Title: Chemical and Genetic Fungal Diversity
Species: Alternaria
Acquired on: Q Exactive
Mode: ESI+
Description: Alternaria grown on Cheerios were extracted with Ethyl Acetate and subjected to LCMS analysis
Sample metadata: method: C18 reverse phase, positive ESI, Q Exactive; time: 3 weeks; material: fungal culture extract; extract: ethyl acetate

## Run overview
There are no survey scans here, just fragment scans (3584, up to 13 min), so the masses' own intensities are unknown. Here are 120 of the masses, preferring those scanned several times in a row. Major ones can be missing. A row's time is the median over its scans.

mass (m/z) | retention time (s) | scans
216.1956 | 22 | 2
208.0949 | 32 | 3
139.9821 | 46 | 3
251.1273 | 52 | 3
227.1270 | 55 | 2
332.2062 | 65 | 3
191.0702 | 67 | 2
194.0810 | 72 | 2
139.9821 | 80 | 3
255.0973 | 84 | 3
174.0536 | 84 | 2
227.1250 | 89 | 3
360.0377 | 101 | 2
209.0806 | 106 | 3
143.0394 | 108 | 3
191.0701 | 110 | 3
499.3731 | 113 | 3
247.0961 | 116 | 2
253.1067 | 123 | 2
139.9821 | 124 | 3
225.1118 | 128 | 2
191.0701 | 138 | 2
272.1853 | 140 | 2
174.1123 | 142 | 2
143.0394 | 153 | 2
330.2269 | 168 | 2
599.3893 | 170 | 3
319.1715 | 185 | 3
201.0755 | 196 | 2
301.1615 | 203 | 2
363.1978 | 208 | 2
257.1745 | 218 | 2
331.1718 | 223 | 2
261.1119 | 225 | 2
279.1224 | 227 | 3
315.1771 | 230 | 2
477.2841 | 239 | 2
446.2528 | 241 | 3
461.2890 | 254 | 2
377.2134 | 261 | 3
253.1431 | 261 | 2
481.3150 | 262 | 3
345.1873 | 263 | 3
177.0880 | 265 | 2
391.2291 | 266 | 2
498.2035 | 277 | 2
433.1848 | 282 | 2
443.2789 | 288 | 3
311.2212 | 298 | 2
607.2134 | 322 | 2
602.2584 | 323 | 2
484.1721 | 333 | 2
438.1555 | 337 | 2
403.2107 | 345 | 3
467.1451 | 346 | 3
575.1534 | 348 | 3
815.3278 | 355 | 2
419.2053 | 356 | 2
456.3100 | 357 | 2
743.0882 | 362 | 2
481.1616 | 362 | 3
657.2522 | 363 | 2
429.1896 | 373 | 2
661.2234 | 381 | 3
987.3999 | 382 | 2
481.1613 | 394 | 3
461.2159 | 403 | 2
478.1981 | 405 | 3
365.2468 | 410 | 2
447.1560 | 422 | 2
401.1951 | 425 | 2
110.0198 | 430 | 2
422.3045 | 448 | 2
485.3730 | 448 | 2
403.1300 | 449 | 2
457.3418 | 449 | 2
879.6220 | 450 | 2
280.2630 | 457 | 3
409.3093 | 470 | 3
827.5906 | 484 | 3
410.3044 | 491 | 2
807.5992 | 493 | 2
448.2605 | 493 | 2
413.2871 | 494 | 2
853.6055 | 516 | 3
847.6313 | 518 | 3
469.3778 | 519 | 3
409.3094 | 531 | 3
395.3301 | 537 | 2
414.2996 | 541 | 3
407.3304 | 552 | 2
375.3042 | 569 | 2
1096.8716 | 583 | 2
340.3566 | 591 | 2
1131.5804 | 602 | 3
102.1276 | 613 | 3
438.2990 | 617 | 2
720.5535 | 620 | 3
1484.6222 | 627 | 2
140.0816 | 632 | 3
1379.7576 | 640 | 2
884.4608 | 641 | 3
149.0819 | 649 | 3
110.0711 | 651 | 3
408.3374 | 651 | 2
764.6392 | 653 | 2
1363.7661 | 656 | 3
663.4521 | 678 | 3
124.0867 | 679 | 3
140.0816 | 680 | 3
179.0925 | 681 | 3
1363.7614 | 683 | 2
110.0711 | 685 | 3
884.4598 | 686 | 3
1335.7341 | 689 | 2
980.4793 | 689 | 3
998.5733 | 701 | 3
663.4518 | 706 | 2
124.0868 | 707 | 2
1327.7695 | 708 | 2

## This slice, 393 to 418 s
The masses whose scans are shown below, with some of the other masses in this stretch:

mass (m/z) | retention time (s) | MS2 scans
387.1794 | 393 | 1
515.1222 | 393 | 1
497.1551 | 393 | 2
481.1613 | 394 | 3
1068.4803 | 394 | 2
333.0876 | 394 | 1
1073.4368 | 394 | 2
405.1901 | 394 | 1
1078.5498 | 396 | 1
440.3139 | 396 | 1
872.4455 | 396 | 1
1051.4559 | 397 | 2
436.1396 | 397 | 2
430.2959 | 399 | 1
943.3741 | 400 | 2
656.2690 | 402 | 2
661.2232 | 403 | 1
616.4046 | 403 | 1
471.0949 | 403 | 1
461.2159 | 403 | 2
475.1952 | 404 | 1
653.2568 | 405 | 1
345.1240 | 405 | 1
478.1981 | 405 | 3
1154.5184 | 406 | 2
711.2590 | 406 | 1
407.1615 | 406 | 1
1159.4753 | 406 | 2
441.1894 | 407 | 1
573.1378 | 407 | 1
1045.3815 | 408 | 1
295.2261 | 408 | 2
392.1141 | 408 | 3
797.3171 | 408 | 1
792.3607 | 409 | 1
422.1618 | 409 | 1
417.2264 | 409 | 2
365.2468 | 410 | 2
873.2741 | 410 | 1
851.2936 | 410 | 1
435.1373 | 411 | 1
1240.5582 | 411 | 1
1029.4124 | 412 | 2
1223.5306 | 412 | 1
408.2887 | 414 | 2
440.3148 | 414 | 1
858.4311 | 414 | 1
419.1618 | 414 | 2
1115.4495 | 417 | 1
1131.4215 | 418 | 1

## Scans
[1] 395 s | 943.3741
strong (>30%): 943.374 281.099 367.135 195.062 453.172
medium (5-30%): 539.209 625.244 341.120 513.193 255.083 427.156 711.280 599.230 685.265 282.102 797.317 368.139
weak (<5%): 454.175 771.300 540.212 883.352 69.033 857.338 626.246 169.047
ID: Likely formula C42H64O22 ([M+Na]+, ion C42H64NaO22+).
Candidates for C42H64O22 [M+Na]+, with the chance of each: CC(=O)OC(C)CC(=O)OC(C)CC(=O)OC(C)CC(=O)OC(C)CC(=O)OC(C)CC(=O)OC(C)CC(=O)OC(C)CC(=O)OC(C)CC(=O)OC(C)CC(=O)OC(C)CC(=O)O (in silico): 0.18; something else: 0.82
Peak formulas, by exact mass: 195.062 C8H12NaO4+; 255.083 C10H16NaO6+; 281.099 C12H18NaO6+; 341.120 C14H22NaO8+; 367.135 C16H24NaO8+; 427.156 C18H28NaO10+; 453.172 C20H30NaO10+; 513.193 C22H34NaO12+; 539.209 C24H36NaO12+; 625.244 C28H42NaO14+; 685.265 C30H46NaO16+; 711.280 C32H48NaO16+; 797.317 C36H54NaO18+; 943.374 precursor

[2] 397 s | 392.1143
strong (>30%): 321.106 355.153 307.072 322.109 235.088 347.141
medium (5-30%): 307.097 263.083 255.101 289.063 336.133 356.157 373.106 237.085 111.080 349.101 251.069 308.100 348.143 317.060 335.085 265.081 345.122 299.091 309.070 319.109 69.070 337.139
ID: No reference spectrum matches. Formula: undetermined. Fragments with one fitting formula: 111.080 C7H11O+, 69.070 C5H9+.

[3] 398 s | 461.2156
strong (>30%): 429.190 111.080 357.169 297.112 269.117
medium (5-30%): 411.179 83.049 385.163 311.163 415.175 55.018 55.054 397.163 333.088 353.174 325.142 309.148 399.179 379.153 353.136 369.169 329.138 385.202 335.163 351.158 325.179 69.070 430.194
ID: Likely formula C25H32O8 ([M+H]+, ion C25H33O8+).
Peak formulas, by exact mass: 55.018 C3H3O+; 55.054 C4H7+; 69.070 C5H9+; 83.049 C5H7O+; 111.080 C7H11O+; 269.117 C17H17O3+; 297.112 C18H17O4+; 309.148 C20H21O3+; 311.163 C20H23O3+; 325.142 C20H21O4+; 325.179 C21H25O3+; 329.138 C19H21O5+; 335.163 C22H23O3+; 351.158 C22H23O4+; 353.174 C22H25O4+; 357.169 C21H25O5+; 369.169 C22H25O5+ (C3H8O3 lost); 379.153 C23H23O5+; 385.163 C22H25O6+ (C3H8O2 lost); 385.202 C23H29O5+ (C2H4O3 lost); 397.163 C23H25O6+; 399.179 C23H27O6+ (C2H6O2 lost); 411.179 C24H27O6+; 415.175 C23H27O7+ (C2H6O lost); 429.190 C24H29O7+ (CH4O lost)

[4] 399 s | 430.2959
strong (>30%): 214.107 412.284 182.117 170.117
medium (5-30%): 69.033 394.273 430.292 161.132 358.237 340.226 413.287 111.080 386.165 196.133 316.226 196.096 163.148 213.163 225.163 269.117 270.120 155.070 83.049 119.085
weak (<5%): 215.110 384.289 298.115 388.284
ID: C26H39NO4, [M+H]+: CCC(C)c1c(O)c(C(=O)C2C3C(C)CC(C)CC3C=CC2C2(C)OC2C)c(O)n1C or an isomer (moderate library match).
Peak formulas, by exact mass: 119.085 C9H11+; 161.132 C12H17+; 163.148 C12H19+; 170.117 C9H16NO2+; 182.117 C10H16NO2+; 196.096 C10H14NO3+; 196.133 C11H18NO2+; 213.163 C16H21+; 214.107 C10H16NO4+; 225.163 C17H21+; 316.226 C20H30NO2+; 340.226 C22H30NO2+ (C4H10O2 lost); 358.237 C22H32NO3+ (C4H8O lost); 384.289 C25H38NO2+ (CH2O2 lost); 388.284 C24H38NO3+ (C2H2O lost); 394.273 C26H36NO2+ (2 H2O lost); 412.284 C26H38NO3+ (H2O lost); 430.292 precursor

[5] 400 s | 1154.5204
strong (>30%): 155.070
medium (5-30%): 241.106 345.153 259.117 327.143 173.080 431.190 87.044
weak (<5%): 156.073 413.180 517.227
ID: Likely formula C52H80O27 ([M+NH4]+, ion C52H84NO27+). Likely class: Carboxylic acids and derivatives.
Candidates for C52H80O27 [M+NH4]+, with the chance of each: CC(O)CC(=O)OC(C)CC(=O)OC(C)CC(=O)OC(C)CC(=O)OC(C)CC(=O)OC(C)CC(=O)OC(C)CC(=O)OC(C)CC(=O)OC(C)CC(=O)OC(C)CC(=O)OC(C)CC(=O)OC(C)CC(=O)OC(C)CC(=O)O (in silico): 0.19; something else: 0.81
Peak formulas, by exact mass: 87.044 C4H7O2+; 155.070 C8H11O3+; 173.080 C8H13O4+; 241.106 C12H17O5+; 259.117 C12H19O6+; 327.143 C16H23O7+; 345.153 C16H25O8+; 431.190 C20H31O10+

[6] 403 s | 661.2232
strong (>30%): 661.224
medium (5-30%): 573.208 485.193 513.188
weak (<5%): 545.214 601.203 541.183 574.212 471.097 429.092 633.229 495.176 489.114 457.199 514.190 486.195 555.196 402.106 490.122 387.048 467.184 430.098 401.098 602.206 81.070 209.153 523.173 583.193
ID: C34H38O12, [M+Na]+, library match (level 2). SMILES CC(=O)OC1(C)C(=O)C2=COC3(C=C2C(=C2C(=O)C(C)(OC(C)=O)C(=O)C4=COC5(CCCC(C)O5)CC42)C1=O)CCCC(C)O3.
Peak formulas, by exact mass: 81.070 C6H9+; 209.153 C13H21O2+; 387.048 C20H12NaO7+; 401.098 C22H18NaO6+; 429.092 C23H18NaO7+; 485.193 C28H30NaO6+; 489.114 C25H22NaO9+; 495.176 C29H28NaO6+; 555.196 C31H32NaO8+; 573.208 C31H34NaO9+ (C3H4O3 lost); 601.203 C32H34NaO10+ (C2H4O2 lost); 633.229 C33H38NaO11+ (CO lost); 661.224 precursor

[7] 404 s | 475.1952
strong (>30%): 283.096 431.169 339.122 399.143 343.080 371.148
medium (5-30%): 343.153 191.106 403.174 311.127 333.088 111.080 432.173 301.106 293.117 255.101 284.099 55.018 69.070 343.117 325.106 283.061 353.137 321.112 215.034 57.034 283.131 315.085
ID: Tentative composition C25H31O9+. Another ion of the same compound would help confirm this.
Peak formulas, by exact mass: 55.018 C3H3O+; 57.034 C3H5O+; 69.070 C5H9+; 111.080 C7H11O+; 191.106 C12H15O2+; 215.034 C12H7O4+; 255.101 C16H15O3+; 283.061 C16H11O5+; 283.096 C17H15O4+; 293.117 C19H17O3+; 301.106 C17H17O5+; 311.127 C19H19O4+; 315.085 C17H15O6+; 325.106 C19H17O5+; 339.122 C20H19O5+; 343.080 C18H15O7+; 343.117 C19H19O6+; 343.153 C20H23O5+; 353.137 C21H21O5+; 371.148 C21H23O6+; 399.143 C22H23O7+ (C3H8O2 lost); 403.174 C22H27O7+ (C3H4O2 lost); 431.169 C23H27O8+ (C2H4O lost)

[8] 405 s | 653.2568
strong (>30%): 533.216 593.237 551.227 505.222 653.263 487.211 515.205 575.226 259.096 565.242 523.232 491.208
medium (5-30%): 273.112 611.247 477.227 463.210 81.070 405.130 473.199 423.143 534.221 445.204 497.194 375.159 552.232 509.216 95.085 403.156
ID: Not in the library, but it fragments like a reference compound (CC(=O)OC1(C)C(=O)C2=COC3(C=C2C(=C2C(=O)C(C)(OC(C)=O)C(=O)C4=COC5(CCCC(C)O5)CC42)C1=O)CCCC(C)O3) offset by +14.0157 = +CH2. That gives C35H40O12 ([M+H]+). The formula is firmer than the structure.
Peak formulas, by exact mass: 81.070 C6H9+; 95.085 C7H11+; 259.096 C15H15O4+; 273.112 C16H17O4+; 375.159 C24H23O4+; 423.143 C24H23O7+; 463.210 C28H31O6+; 477.227 C29H33O6+; 487.211 C30H31O6+; 491.208 C29H31O7+; 505.222 C30H33O7+; 509.216 C29H33O8+; 515.205 C31H31O7+; 523.232 C30H35O8+; 533.216 C31H33O8+; 551.227 C31H35O9+; 565.242 C32H37O9+ (C3H4O3 lost); 575.226 C33H35O9+ (C2H6O3 lost); 593.237 C33H37O10+ (C2H4O2 lost); 611.247 C33H39O11+ (C2H2O lost); 653.263 precursor

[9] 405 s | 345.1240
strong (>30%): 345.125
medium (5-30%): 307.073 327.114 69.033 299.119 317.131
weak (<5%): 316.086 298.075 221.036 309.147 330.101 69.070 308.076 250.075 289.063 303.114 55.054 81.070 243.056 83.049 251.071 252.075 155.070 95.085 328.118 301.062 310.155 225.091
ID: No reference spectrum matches. Formula: undetermined. Neutral losses: H2O to 327.114, HCl to 309.147, CH2O2 to 299.119. Fragments with one fitting formula: 155.070 C8H11O3+, 95.085 C7H11+, 83.049 C5H7O+, 81.070 C6H9+, 69.070 C5H9+, 69.033 C4H5O+, 55.054 C4H7+.

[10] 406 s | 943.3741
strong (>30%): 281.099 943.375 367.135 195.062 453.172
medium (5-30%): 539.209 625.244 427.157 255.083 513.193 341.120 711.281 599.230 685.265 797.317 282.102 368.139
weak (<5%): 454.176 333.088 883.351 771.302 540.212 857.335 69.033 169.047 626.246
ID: Likely formula C42H64O22 ([M+Na]+, ion C42H64NaO22+).
Candidates for C42H64O22 [M+Na]+, with the chance of each: CC(=O)OC(C)CC(=O)OC(C)CC(=O)OC(C)CC(=O)OC(C)CC(=O)OC(C)CC(=O)OC(C)CC(=O)OC(C)CC(=O)OC(C)CC(=O)OC(C)CC(=O)OC(C)CC(=O)O (in silico): 0.18; something else: 0.82
Peak formulas, by exact mass: 195.062 C8H12NaO4+; 255.083 C10H16NaO6+; 281.099 C12H18NaO6+; 341.120 C14H22NaO8+; 367.135 C16H24NaO8+; 427.157 C18H28NaO10+; 453.172 C20H30NaO10+; 513.193 C22H34NaO12+; 625.244 C28H42NaO14+; 685.265 C30H46NaO16+; 711.281 C32H48NaO16+; 797.317 C36H54NaO18+; 943.375 precursor

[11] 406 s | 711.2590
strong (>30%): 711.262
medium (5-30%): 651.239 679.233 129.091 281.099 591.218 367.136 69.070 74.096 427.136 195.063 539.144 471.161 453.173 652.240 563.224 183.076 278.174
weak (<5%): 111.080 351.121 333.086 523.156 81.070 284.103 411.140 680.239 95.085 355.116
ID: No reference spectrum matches. Formula: undetermined. Neutral losses: CH4O to 679.233, C2H4O2 to 651.239. Fragments with one fitting formula: 129.091 C7H13O2+, 111.080 C7H11O+, 95.085 C7H11+, 81.070 C6H9+, 74.096 C4H12N+, 69.070 C5H9+.

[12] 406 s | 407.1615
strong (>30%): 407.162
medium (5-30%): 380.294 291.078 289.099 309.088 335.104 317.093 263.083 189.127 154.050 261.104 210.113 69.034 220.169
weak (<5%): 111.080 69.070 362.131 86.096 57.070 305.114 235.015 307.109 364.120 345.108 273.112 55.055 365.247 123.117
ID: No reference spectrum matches. Formula: undetermined. Neutral losses: C6H10O4 to 261.104. Fragments with one fitting formula: 154.050 C7H8NO3+, 123.117 C9H15+, 111.080 C7H11O+, 86.096 C5H12N+, 69.070 C5H9+, 69.034 C4H5O+, 57.070 C4H9+, 55.055 C4H7+. Often a marker: 86.096 (leucine or isoleucine immonium); isomers are possible.

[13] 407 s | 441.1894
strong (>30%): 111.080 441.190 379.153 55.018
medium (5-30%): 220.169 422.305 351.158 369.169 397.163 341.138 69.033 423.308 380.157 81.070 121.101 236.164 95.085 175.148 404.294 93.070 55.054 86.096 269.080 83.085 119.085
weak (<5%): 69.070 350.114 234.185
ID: Likely formula C25H28O7 ([M+H]+, ion C25H29O7+). This scan alone may not settle the call.
Peak formulas, by exact mass: 55.018 C3H3O+; 55.054 C4H7+; 69.033 C4H5O+; 69.070 C5H9+; 81.070 C6H9+; 83.085 C6H11+; 93.070 C7H9+; 95.085 C7H11+; 111.080 C7H11O+; 119.085 C9H11+; 121.101 C9H13+; 175.148 C13H19+; 269.080 C16H13O4+; 341.138 C20H21O5+; 351.158 C22H23O4+ (C3H6O3 lost); 369.169 C22H25O5+ (C3H4O2 lost); 379.153 C23H23O5+ (C2H6O2 lost); 397.163 C23H25O6+ (C2H4O lost); 441.190 precursor

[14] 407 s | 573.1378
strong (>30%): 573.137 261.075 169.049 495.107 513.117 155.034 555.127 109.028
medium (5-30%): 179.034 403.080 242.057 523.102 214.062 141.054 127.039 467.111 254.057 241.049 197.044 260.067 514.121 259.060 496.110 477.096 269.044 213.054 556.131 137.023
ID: The ion is C31H25O11+.
Peak formulas, by exact mass: 109.028 C6H5O2+; 127.039 C6H7O3+; 137.023 C7H5O3+; 141.054 C7H9O3+; 155.034 C7H7O4+; 169.049 C8H9O4+; 179.034 C9H7O4+; 197.044 C9H9O5+; 213.054 C13H9O3+; 214.062 C13H10O3+•; 241.049 C14H9O4+; 242.057 C14H10O4+•; 254.057 C15H10O4+•; 259.060 C14H11O5+; 260.067 C14H12O5+•; 261.075 C14H13O5+; 269.044 C15H9O5+; 403.080 C23H15O7+; 467.111 C28H19O7+; 477.096 C29H17O7+; 495.107 C29H19O8+ (C2H6O3 lost); 513.117 C29H21O9+ (C2H4O2 lost); 523.102 C30H19O9+; 555.127 C31H23O10+ (H2O lost); 573.137 precursor

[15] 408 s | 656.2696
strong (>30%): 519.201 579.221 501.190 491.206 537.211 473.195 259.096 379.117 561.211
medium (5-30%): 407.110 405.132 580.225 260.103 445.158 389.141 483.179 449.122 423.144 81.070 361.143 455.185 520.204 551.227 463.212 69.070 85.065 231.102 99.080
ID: Elutes with scan 6, and the two masses fit one molecule, C34H38O12, as [M+Na]+ there and [M+NH4]+ here. Going by this scan only: [M+NH4]+ of C34H38O12; a weak lead is Cochliodone A, CC(=O)OC1(C)C(=O)C2=COC3(CCCC(C)O3)CC2=C(C2=C3CC4(CCCC(C)O4)OC=C3C(=O)C(C)(OC(C)=O)C2=O)C1=O or something close to it.
Candidates for C34H38O12 [M+NH4]+, with the chance of each: Cochliodone A, CC(=O)OC1(C)C(=O)C2=COC3(CCCC(C)O3)CC2=C(C2=C3CC4(CCCC(C)O4)OC=C3C(=O)C(C)(OC(C)=O)C2=O)C1=O: 0.43; Cochliodone H, CC(=O)OC1(C)C(=O)C2=COC(CCCC(C)O)=CC2=C(C2=C3CC4(CCCC(C)O4)OC=C3C(=O)C(C)(OC(C)=O)C2=O)C1=O: 0.11; something else: 0.46
Peak formulas, by exact mass: 69.070 C5H9+; 81.070 C6H9+; 85.065 C5H9O+; 99.080 C6H11O+; 231.102 C14H15O3+; 259.096 C15H15O4+; 260.103 C15H16O4+•; 361.143 C23H21O4+; 379.117 C22H19O6+; 405.132 C24H21O6+; 407.110 C23H19O7+; 423.144 C24H23O7+; 445.158 C19H27NO11+•; 449.122 C25H21O8+; 463.212 C28H31O6+; 473.195 C29H29O6+; 491.206 C29H31O7+; 519.201 C30H31O8+; 537.211 C30H33O9+; 551.227 C31H35O9+; 561.211 C32H33O9+; 579.221 C32H35O10+ (C2H7NO2 lost)

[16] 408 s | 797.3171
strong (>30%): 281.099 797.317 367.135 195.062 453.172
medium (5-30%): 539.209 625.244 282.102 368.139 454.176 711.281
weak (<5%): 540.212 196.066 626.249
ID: Likely formula C36H54O18 ([M+Na]+, ion C36H54NaO18+). Likely class: Carboxylic acids and derivatives.
Candidates for C36H54O18 [M+Na]+, with the chance of each: CC1CC(=O)OC(C)CC(=O)OC(C)CC(=O)OC(C)CC(=O)OC(C)CC(=O)OC(C)CC(=O)OC(C)CC(=O)OC(C)CC(=O)OC(C)CC(=O)O1 (in silico): 0.18; something else: 0.82
Peak formulas, by exact mass: 195.062 C8H12NaO4+; 281.099 C12H18NaO6+; 367.135 C16H24NaO8+; 453.172 C20H30NaO10+; 539.209 C24H36NaO12+; 625.244 C28H42NaO14+; 711.281 C32H48NaO16+ (C4H6O2 lost); 797.317 precursor

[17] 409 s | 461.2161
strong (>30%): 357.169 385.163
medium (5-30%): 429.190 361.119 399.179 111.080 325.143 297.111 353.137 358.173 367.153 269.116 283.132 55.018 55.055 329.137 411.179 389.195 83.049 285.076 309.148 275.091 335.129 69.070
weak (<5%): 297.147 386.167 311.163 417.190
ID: The ion is C25H33O8+.
Peak formulas, by exact mass: 55.018 C3H3O+; 55.055 C4H7+; 69.070 C5H9+; 83.049 C5H7O+; 111.080 C7H11O+; 269.116 C17H17O3+; 275.091 C15H15O5+; 283.132 C18H19O3+; 285.076 C16H13O5+; 297.111 C18H17O4+; 297.147 C19H21O3+; 309.148 C20H21O3+; 311.163 C20H23O3+; 325.143 C20H21O4+; 329.137 C19H21O5+; 357.169 C21H25O5+; 367.153 C22H23O5+; 385.163 C22H25O6+ (C3H8O2 lost); 389.195 C22H29O6+ (C3H4O2 lost); 399.179 C23H27O6+ (C2H6O2 lost); 411.179 C24H27O6+; 417.190 C23H29O7+ (C2H4O lost); 429.190 C24H29O7+ (CH4O lost)

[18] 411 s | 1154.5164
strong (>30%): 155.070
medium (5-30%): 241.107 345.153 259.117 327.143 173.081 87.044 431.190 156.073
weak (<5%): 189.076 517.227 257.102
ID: Likely formula C52H80O27 ([M+NH4]+, ion C52H84NO27+).
Candidates for C52H80O27 [M+NH4]+, with the chance of each: CC(O)CC(=O)OC(C)CC(=O)OC(C)CC(=O)OC(C)CC(=O)OC(C)CC(=O)OC(C)CC(=O)OC(C)CC(=O)OC(C)CC(=O)OC(C)CC(=O)OC(C)CC(=O)OC(C)CC(=O)OC(C)CC(=O)OC(C)CC(=O)O (in silico): 0.19; something else: 0.81
Peak formulas, by exact mass: 87.044 C4H7O2+; 155.070 C8H11O3+; 173.081 C8H13O4+; 241.107 C12H17O5+; 259.117 C12H19O6+; 327.143 C16H23O7+; 345.153 C16H25O8+; 431.190 C20H31O10+

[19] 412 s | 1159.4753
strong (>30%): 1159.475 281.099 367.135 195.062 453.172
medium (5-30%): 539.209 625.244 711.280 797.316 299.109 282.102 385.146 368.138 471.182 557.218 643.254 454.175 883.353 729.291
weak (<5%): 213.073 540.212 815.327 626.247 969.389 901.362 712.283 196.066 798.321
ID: Elutes with scan 5, and the two masses fit one molecule, C52H80O27, as [M+NH4]+ there and [M+Na]+ here. That would make the ion C52H80NaO27+.
Candidates for C52H80O27 [M+Na]+, with the chance of each: CC(O)CC(=O)OC(C)CC(=O)OC(C)CC(=O)OC(C)CC(=O)OC(C)CC(=O)OC(C)CC(=O)OC(C)CC(=O)OC(C)CC(=O)OC(C)CC(=O)OC(C)CC(=O)OC(C)CC(=O)OC(C)CC(=O)OC(C)CC(=O)O (in silico): 0.18; something else: 0.82
Peak formulas, by exact mass: 195.062 C8H12NaO4+; 213.073 C8H14NaO5+; 281.099 C12H18NaO6+; 299.109 C12H20NaO7+; 367.135 C16H24NaO8+; 385.146 C16H26NaO9+; 453.172 C20H30NaO10+; 471.182 C20H32NaO11+; 643.254 C28H44NaO15+; 711.280 C32H48NaO16+; 729.291 C32H50NaO17+; 797.316 C36H54NaO18+; 815.327 C36H56NaO19+; 883.353 C40H60NaO20+; 969.389 C44H66NaO22+; 1159.475 precursor

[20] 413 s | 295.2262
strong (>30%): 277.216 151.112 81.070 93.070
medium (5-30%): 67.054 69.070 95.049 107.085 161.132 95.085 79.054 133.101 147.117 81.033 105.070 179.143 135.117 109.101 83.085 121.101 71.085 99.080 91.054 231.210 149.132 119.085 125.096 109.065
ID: Tentatively the lipid FA 18:3;O (C18H30O3, [M+H]+).
Peak formulas, by exact mass: 67.054 C5H7+; 69.070 C5H9+; 71.085 C5H11+; 79.054 C6H7+; 81.033 C5H5O+; 81.070 C6H9+; 83.085 C6H11+; 91.054 C7H7+; 93.070 C7H9+; 95.049 C6H7O+; 95.085 C7H11+; 99.080 C6H11O+; 105.070 C8H9+; 107.085 C8H11+; 109.065 C7H9O+; 109.101 C8H13+; 119.085 C9H11+; 121.101 C9H13+; 125.096 C8H13O+; 133.101 C10H13+; 135.117 C10H15+; 147.117 C11H15+; 149.132 C11H17+; 151.112 C10H15O+; 161.132 C12H17+; 179.143 C12H19O+; 231.210 C17H27+ (CH2O2 + H2O lost); 277.216 C18H29O2+ (H2O lost)

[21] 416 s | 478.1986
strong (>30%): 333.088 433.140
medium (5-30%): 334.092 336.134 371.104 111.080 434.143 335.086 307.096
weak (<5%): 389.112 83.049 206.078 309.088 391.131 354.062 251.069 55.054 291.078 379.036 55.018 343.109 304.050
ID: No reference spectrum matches. Tentative formulas, best first: C24H33NO7P+ 0.42. Neutral losses: C2H7N to 433.140. Fragments with one fitting formula: 111.080 C7H11O+.

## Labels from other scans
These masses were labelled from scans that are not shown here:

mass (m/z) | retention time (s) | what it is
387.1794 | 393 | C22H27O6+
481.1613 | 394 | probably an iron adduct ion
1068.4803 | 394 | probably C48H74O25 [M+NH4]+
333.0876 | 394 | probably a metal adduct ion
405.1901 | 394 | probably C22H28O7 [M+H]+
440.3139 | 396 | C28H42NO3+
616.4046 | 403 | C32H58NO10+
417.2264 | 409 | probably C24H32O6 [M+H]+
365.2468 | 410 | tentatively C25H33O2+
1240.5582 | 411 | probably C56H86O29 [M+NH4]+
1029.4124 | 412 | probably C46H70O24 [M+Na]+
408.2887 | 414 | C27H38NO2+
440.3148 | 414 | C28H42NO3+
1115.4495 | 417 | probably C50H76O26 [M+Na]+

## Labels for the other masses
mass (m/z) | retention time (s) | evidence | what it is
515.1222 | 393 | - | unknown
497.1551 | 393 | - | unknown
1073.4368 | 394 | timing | probably [M+Na]+ of the molecule that gives 1068.4803 (C48H74O25)
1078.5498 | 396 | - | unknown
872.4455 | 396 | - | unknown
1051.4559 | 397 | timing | probably [M+H]+ of the molecule that gives 1068.4803 (C48H74O25)
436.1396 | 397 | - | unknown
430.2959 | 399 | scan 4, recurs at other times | tentatively CCC(C)c1c(O)c(C(=O)C2C3C(C)CC(C)CC3C=CC2C2(C)OC2C)c(O)n1C or an isomer, C26H39NO4 [M+H]+ (perhaps background, or a peak's tail)
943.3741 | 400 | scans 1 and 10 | probably C42H64O22 [M+Na]+
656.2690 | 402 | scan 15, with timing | tentatively Cochliodone A or an isomer, C34H38O12 [M+NH4]+, though it may just be [M+NH4]+ of the molecule that gives 661.2232 (C34H38O12)
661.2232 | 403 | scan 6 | putatively CC(=O)OC1(C)C(=O)C2=COC3(C=C2C(=C2C(=O)C(C)(OC(C)=O)C(=O)C4=COC5(CCCC(C)O5)CC42)C1=O)CCCC(C)O3, C34H38O12 [M+Na]+
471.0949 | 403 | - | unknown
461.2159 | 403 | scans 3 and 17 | probably C25H32O8 [M+H]+
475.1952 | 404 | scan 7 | tentatively C25H31O9+
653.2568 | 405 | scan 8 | probably C35H40O12 [M+H]+
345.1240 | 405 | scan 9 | unknown
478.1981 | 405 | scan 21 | unknown
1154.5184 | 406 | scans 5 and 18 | probably C52H80O27 [M+NH4]+
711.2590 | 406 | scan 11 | unknown
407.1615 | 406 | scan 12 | unknown
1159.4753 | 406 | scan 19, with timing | probably [M+Na]+ of the molecule that gives 1154.5184 (C52H80O27)
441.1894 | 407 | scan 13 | probably C25H28O7 [M+H]+
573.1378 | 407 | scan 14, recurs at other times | C31H25O11+ (perhaps background, or a peak's tail)
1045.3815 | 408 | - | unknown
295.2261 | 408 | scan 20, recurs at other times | tentatively FA 18:3;O, C18H30O3 [M+H]+ (perhaps background, or a peak's tail)
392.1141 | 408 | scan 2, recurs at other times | unknown (perhaps background, or a peak's tail)
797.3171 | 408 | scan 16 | probably C36H54O18 [M+Na]+
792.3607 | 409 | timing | probably [M+NH4]+ of the molecule that gives 797.3171 (C36H54O18)
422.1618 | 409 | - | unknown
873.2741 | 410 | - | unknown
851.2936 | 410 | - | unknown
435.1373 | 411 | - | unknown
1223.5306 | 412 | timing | probably [M+H]+ of the molecule that gives 1240.5582 (C56H86O29)
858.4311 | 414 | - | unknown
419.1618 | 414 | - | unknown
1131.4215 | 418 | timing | probably [M+K]+ of the molecule that gives 1115.4495 (C50H76O26)

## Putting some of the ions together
- At 394 s, 3 masses probably come from one molecule, C48H74O25: 1068.4803 [M+NH4]+, 1051.4559 [M+H]+ and 1073.4368 [M+Na]+.
- At 406 s, 2 masses probably come from one molecule, C52H80O27: 1154.5184 [M+NH4]+ and 1159.4753 [M+Na]+.
- At 408 s, 2 masses probably come from one molecule, C36H54O18: 797.3171 [M+Na]+ and 792.3607 [M+NH4]+.
- At 411 s, 2 masses probably come from one molecule, C56H86O29: 1240.5582 [M+NH4]+ and 1223.5306 [M+H]+.
- At 417 s, 2 masses probably come from one molecule, C50H76O26: 1115.4495 [M+Na]+ and 1131.4215 [M+K]+.